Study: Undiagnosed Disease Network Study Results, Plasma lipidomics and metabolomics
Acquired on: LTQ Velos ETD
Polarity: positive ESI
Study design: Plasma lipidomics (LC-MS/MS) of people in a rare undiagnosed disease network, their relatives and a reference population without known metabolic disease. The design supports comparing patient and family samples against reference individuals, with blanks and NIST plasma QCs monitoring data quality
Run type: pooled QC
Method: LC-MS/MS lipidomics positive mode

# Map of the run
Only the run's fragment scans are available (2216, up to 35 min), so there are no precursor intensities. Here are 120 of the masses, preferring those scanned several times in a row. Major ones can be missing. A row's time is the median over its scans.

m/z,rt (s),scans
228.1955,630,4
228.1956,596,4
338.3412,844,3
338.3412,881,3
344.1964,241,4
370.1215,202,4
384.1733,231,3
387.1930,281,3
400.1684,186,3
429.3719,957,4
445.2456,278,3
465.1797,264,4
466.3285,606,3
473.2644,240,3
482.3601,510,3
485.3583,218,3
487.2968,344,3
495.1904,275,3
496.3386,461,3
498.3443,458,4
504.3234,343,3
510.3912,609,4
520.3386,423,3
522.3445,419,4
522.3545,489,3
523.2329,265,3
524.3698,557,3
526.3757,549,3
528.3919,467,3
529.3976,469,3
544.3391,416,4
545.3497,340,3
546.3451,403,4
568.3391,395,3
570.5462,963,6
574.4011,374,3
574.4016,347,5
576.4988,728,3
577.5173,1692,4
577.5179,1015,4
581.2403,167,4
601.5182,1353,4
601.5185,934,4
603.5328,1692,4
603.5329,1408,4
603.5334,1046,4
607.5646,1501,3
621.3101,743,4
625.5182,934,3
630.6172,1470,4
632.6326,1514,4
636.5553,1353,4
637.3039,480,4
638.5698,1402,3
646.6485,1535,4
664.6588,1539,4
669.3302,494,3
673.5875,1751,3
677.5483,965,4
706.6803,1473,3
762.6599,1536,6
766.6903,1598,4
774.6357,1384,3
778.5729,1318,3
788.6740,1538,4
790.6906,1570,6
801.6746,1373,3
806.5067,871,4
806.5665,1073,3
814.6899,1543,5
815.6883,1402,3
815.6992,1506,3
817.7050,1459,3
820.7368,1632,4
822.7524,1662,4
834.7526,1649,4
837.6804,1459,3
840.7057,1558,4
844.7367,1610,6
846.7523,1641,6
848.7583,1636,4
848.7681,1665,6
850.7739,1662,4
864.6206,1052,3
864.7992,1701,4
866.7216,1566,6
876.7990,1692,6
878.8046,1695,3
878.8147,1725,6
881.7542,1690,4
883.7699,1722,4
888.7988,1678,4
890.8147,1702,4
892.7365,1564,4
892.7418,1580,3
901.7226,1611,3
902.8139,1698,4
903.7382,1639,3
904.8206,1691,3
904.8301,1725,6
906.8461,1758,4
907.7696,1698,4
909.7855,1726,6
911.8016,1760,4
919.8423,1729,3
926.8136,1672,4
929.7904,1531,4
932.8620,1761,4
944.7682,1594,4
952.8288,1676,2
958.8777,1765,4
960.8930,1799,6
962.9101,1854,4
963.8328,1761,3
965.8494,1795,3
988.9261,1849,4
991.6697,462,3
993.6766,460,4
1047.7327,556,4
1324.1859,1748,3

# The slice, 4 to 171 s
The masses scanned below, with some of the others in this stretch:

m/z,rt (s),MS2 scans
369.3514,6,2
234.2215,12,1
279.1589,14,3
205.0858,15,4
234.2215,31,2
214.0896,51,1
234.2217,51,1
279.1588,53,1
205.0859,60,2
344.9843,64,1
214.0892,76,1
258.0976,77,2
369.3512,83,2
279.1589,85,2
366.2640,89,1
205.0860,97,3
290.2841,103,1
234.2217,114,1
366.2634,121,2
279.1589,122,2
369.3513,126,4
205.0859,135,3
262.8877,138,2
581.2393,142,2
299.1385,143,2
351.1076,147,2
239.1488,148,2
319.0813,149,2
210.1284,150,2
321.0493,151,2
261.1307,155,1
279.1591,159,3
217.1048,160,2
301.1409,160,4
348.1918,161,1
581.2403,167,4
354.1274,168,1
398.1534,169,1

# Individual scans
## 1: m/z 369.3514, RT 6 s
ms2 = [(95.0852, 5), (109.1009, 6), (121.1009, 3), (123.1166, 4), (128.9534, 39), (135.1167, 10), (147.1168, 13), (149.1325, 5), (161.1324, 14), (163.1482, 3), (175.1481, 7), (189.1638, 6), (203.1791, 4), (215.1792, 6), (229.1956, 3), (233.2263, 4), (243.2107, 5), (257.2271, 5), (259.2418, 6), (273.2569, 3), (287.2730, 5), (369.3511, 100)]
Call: [M+H-H2O]+ of C27H46O; best candidate, uncertain: Cholesterol, CC(C)CCCC(C)C1CCC2C3CC=C4CC(O)CCC4(C)C3CCC12C.
Peaks:
  369.3511 C27H45+ precursor
  287.2730 C21H35+ (C6H10 lost)
  273.2569 C20H33+ (C7H12 lost)
  259.2418 C19H31+ (C8H14 lost)
  257.2271 C19H29+ (C8H16 lost)
  243.2107 C18H27+ (C9H18 lost)
  233.2263 C17H29+ (C10H16 lost)
  229.1956 C17H25+ (C10H20 lost)
  215.1792 C16H23+ (C11H22 lost)
  203.1791 C15H23+ (C12H22 lost)
  189.1638 C14H21+ (C13H24 lost)
  175.1481 C13H19+ (C14H26 lost)
  163.1482 C12H19+
  161.1324 C12H17+
  149.1325 C11H17+
  147.1168 C11H15+
  135.1167 C10H15+
  123.1166 C9H15+
  121.1009 C9H13+
  109.1009 C8H13+
  95.0852 C7H11+
Structure candidates for C27H46O [M+H-H2O]+, most likely first:
  Cholesterol, CC(C)CCCC(C)C1CCC2C3CC=C4CC(O)CCC4(C)C3CCC12C, p=0.59
  other, p=0.41

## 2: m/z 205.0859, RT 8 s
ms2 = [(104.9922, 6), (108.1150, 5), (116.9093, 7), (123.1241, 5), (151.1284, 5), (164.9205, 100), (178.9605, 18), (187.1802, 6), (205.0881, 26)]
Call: Reads as inorganic or metal-containing ion. A better scan would help confirm this.

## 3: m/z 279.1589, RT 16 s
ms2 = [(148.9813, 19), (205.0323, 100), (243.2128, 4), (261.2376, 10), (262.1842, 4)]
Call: Ion formula C16H23O4+; adduct and structure open. A better scan would help confirm this. Much of the strong signal is not assigned to this ion.

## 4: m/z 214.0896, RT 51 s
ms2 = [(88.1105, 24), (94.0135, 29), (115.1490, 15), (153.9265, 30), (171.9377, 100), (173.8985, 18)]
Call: Ion formula probably C10H16NO2S+. A better scan would help confirm this. Much of the strong signal is not assigned to this ion.

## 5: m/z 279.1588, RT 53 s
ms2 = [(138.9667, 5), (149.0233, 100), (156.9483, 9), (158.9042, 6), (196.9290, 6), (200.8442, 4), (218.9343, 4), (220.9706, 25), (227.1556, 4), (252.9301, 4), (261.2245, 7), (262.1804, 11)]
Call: Likely formula C16H22O4 ([M+H]+, ion C16H23O4+). Class: Benzene and substituted derivatives. A better scan would help confirm this.
Peaks:
  149.0233 C8H5O3+ (C8H18O lost)

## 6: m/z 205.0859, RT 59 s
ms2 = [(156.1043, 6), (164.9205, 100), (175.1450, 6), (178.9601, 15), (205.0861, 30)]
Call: Reads as inorganic or metal-containing ion. A better scan would help confirm this.

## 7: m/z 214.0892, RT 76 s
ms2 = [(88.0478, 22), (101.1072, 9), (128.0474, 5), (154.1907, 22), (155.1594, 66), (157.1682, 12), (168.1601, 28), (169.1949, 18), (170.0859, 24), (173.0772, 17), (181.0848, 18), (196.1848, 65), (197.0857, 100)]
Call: Ion formula probably C10H16NO2S+. Much of the strong signal is not assigned to this ion.

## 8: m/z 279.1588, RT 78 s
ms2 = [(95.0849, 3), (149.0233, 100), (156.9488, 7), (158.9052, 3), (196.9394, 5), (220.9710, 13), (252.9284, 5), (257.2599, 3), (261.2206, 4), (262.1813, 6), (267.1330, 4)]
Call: Likely formula C16H22O4 ([M+H]+, ion C16H23O4+). A better scan would help confirm this.
Peaks:
  149.0233 C8H5O3+ (C8H18O lost)
Structure candidates for C16H22O4 [M+H]+, most likely first:
  Dibutyl phthalate, CCCCOC(=O)c1ccccc1C(=O)OCCCC, p=0.22
  Diisobutyl phthalate, CC(C)COC(=O)c1ccccc1C(=O)OCC(C)C, p=0.07
  Octyl hydrogen phthalate, CCCCCCCCOC(=O)c1ccccc1C(=O)O, p=0.05
  other, p=0.66

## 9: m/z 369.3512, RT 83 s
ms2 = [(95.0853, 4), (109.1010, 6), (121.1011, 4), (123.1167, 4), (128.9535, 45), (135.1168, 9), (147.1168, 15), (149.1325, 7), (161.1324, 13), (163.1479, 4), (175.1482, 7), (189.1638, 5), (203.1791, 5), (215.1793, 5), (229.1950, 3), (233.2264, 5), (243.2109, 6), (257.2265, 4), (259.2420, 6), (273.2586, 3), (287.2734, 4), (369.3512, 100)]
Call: [M+H-H2O]+ of C27H46O; best candidate, uncertain: Cholesterol, CC(C)CCCC(C)C1CCC2C3CC=C4CC(O)CCC4(C)C3CCC12C.
Peaks:
  369.3512 C27H45+ precursor
  287.2734 C21H35+ (C6H10 lost)
  259.2420 C19H31+ (C8H14 lost)
  257.2265 C19H29+ (C8H16 lost)
  243.2109 C18H27+ (C9H18 lost)
  233.2264 C17H29+ (C10H16 lost)
  229.1950 C17H25+ (C10H20 lost)
  215.1793 C16H23+ (C11H22 lost)
  203.1791 C15H23+ (C12H22 lost)
  189.1638 C14H21+ (C13H24 lost)
  175.1482 C13H19+ (C14H26 lost)
  163.1479 C12H19+
  161.1324 C12H17+
  149.1325 C11H17+
  147.1168 C11H15+
  135.1168 C10H15+
  123.1167 C9H15+
  121.1011 C9H13+
  109.1010 C8H13+
  95.0853 C7H11+
Structure candidates for C27H46O [M+H-H2O]+, most likely first:
  Cholesterol, CC(C)CCCC(C)C1CCC2C3CC=C4CC(O)CCC4(C)C3CCC12C, p=0.59
  other, p=0.41

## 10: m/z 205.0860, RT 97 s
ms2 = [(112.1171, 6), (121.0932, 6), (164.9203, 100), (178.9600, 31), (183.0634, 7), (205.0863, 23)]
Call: Reads as inorganic or metal-containing ion. A better scan would help confirm this.

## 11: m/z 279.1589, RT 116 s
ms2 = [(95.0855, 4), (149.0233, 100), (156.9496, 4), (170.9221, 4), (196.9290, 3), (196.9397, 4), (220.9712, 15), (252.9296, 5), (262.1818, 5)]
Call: Likely formula C16H22O4 ([M+H]+, ion C16H23O4+).
Peaks:
  149.0233 C8H5O3+ (C8H18O lost)

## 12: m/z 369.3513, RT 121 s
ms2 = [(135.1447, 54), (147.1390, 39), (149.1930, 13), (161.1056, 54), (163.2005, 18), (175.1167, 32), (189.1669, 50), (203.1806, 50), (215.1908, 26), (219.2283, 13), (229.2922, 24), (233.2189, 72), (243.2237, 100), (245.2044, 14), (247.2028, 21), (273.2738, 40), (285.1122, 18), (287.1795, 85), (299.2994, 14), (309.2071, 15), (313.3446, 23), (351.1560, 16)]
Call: Ion formula C27H45+; adduct and structure open. A better scan would help confirm this. Much of the strong signal is not assigned to this ion.

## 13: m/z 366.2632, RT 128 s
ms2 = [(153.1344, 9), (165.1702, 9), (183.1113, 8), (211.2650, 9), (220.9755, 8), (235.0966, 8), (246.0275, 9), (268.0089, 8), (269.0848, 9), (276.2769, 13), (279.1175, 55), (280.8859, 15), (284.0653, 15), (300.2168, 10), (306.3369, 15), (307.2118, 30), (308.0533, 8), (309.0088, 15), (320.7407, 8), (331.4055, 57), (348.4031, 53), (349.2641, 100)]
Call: Ion formula probably C21H36NO4+. Much of the strong signal is not assigned to this ion.

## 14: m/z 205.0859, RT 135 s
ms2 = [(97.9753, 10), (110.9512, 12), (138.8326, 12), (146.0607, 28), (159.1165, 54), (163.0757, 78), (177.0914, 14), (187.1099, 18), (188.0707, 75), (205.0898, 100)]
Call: Ion formula C12H13O3+; adduct and structure open. A better scan would help confirm this.

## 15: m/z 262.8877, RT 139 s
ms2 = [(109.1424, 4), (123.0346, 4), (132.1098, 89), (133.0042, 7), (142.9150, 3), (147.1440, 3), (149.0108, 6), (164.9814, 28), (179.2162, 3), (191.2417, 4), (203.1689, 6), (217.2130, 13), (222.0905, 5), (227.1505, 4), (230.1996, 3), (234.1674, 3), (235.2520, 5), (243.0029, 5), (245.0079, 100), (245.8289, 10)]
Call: Reads as inorganic or metal-containing ion. A better scan would help confirm this.

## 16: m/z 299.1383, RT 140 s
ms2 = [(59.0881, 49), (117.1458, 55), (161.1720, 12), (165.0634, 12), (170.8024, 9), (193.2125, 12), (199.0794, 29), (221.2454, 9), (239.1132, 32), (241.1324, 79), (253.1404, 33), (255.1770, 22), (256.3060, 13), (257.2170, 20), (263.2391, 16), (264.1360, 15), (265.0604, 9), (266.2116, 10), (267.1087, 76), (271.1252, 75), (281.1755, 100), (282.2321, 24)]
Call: Ion formula probably C17H19N2O3+. A better scan would help confirm this. Much of the strong signal is not assigned to this ion.

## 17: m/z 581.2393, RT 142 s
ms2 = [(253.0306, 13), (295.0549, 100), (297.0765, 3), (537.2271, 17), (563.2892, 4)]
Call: Ion formula probably C33H33N4O6+. A better scan would help confirm this.
Peaks:
  537.2271 C32H31N3O5+•

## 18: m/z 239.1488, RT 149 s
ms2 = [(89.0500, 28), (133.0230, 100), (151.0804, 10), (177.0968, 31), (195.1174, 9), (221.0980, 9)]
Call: Ion formula C10H23O6+; adduct and structure open. A better scan would help confirm this. Much of the strong signal is not assigned to this ion.

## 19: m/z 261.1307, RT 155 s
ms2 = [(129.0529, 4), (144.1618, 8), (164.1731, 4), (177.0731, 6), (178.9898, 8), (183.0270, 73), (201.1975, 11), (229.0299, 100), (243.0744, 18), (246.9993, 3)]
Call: Ion formula C10H22NaO6+; adduct and structure open. This ion alone may not settle the call. Much of the strong signal is not assigned to this ion.

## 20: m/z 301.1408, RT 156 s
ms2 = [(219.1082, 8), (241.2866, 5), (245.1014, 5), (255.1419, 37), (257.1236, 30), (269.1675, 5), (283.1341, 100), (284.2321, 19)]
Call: Ion formula C16H22NaO4+; adduct and structure open. This ion alone may not settle the call.

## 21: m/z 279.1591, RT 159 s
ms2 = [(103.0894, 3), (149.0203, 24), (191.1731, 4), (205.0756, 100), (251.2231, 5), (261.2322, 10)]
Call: Ion formula C16H23O4+; adduct and structure open. A better scan would help confirm this. Much of the strong signal is not assigned to this ion.

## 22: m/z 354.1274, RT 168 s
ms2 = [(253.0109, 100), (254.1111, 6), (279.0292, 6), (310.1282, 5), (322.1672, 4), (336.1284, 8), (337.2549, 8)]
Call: Ion formula probably C16H21FN3O3S+. A better scan would help confirm this. Much of the strong signal is not assigned to this ion.

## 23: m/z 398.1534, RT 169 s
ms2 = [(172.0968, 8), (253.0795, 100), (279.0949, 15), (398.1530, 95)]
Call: [M+H]+ of C21H23N3O3S, probably O=C(O)COCCN1CCN(C2=Nc3ccccc3Sc3ccccc32)CC1.
Peaks:
  398.1530 C21H24N3O3S+ precursor
  279.0949 C17H15N2S+ (C4H9NO3 lost)
  253.0795 C15H13N2S+ (C6H11NO3 lost)
  172.0968 C8H14NO3+
Structure candidates for C21H23N3O3S [M+H]+, most likely first:
  O=C(O)COCCN1CCN(C2=Nc3ccccc3Sc3ccccc32)CC1, p=0.74
  other, p=0.26

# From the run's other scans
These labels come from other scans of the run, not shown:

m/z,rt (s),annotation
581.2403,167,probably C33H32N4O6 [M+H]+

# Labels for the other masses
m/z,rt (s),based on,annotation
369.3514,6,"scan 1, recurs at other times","tentatively Cholesterol, C27H46O [M+H-H2O]+ (perhaps background, or a peak's tail)"
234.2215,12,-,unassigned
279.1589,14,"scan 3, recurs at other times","probably C16H23O4+ (the spectrum may be mixed) (perhaps background, or a peak's tail)"
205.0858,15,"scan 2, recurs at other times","probably an inorganic or metal-containing ion (perhaps background, or a peak's tail)"
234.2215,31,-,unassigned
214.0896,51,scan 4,tentatively C10H16NO2S+ (the spectrum may be mixed)
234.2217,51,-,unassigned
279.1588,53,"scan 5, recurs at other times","probably C16H22O4 [M+H]+ (perhaps background, or a peak's tail)"
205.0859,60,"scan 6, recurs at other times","probably an inorganic or metal-containing ion (perhaps background, or a peak's tail)"
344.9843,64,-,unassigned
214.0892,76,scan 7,tentatively C10H16NO2S+ (the spectrum may be mixed)
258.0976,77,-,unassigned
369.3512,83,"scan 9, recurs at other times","tentatively Cholesterol, C27H46O [M+H-H2O]+ (perhaps background, or a peak's tail)"
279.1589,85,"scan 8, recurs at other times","probably C16H22O4 [M+H]+ (perhaps background, or a peak's tail)"
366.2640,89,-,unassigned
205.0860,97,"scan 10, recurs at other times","probably an inorganic or metal-containing ion (perhaps background, or a peak's tail)"
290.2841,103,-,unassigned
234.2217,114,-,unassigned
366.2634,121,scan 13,tentatively C21H36NO4+ (the spectrum may be mixed)
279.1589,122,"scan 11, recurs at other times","probably C16H22O4 [M+H]+ (perhaps background, or a peak's tail)"
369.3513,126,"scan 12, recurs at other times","probably C27H45+ (the spectrum may be mixed) (perhaps background, or a peak's tail)"
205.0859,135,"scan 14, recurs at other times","probably C12H13O3+ (perhaps background, or a peak's tail)"
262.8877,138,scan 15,probably an inorganic or metal-containing ion
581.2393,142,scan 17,tentatively C33H33N4O6+
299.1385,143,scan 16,tentatively C17H19N2O3+ (the spectrum may be mixed)
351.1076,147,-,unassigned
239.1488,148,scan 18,probably C10H23O6+ (the spectrum may be mixed)
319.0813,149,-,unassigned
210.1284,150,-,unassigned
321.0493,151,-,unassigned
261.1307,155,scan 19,probably C10H22NaO6+ (the spectrum may be mixed)
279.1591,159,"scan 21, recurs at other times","probably C16H23O4+ (the spectrum may be mixed) (perhaps background, or a peak's tail)"
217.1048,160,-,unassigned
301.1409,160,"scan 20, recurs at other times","probably C16H22NaO4+ (perhaps background, or a peak's tail)"
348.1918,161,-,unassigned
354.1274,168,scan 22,tentatively C16H21FN3O3S+ (the spectrum may be mixed)
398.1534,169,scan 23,"likely O=C(O)COCCN1CCN(C2=Nc3ccccc3Sc3ccccc32)CC1, C21H23N3O3S [M+H]+"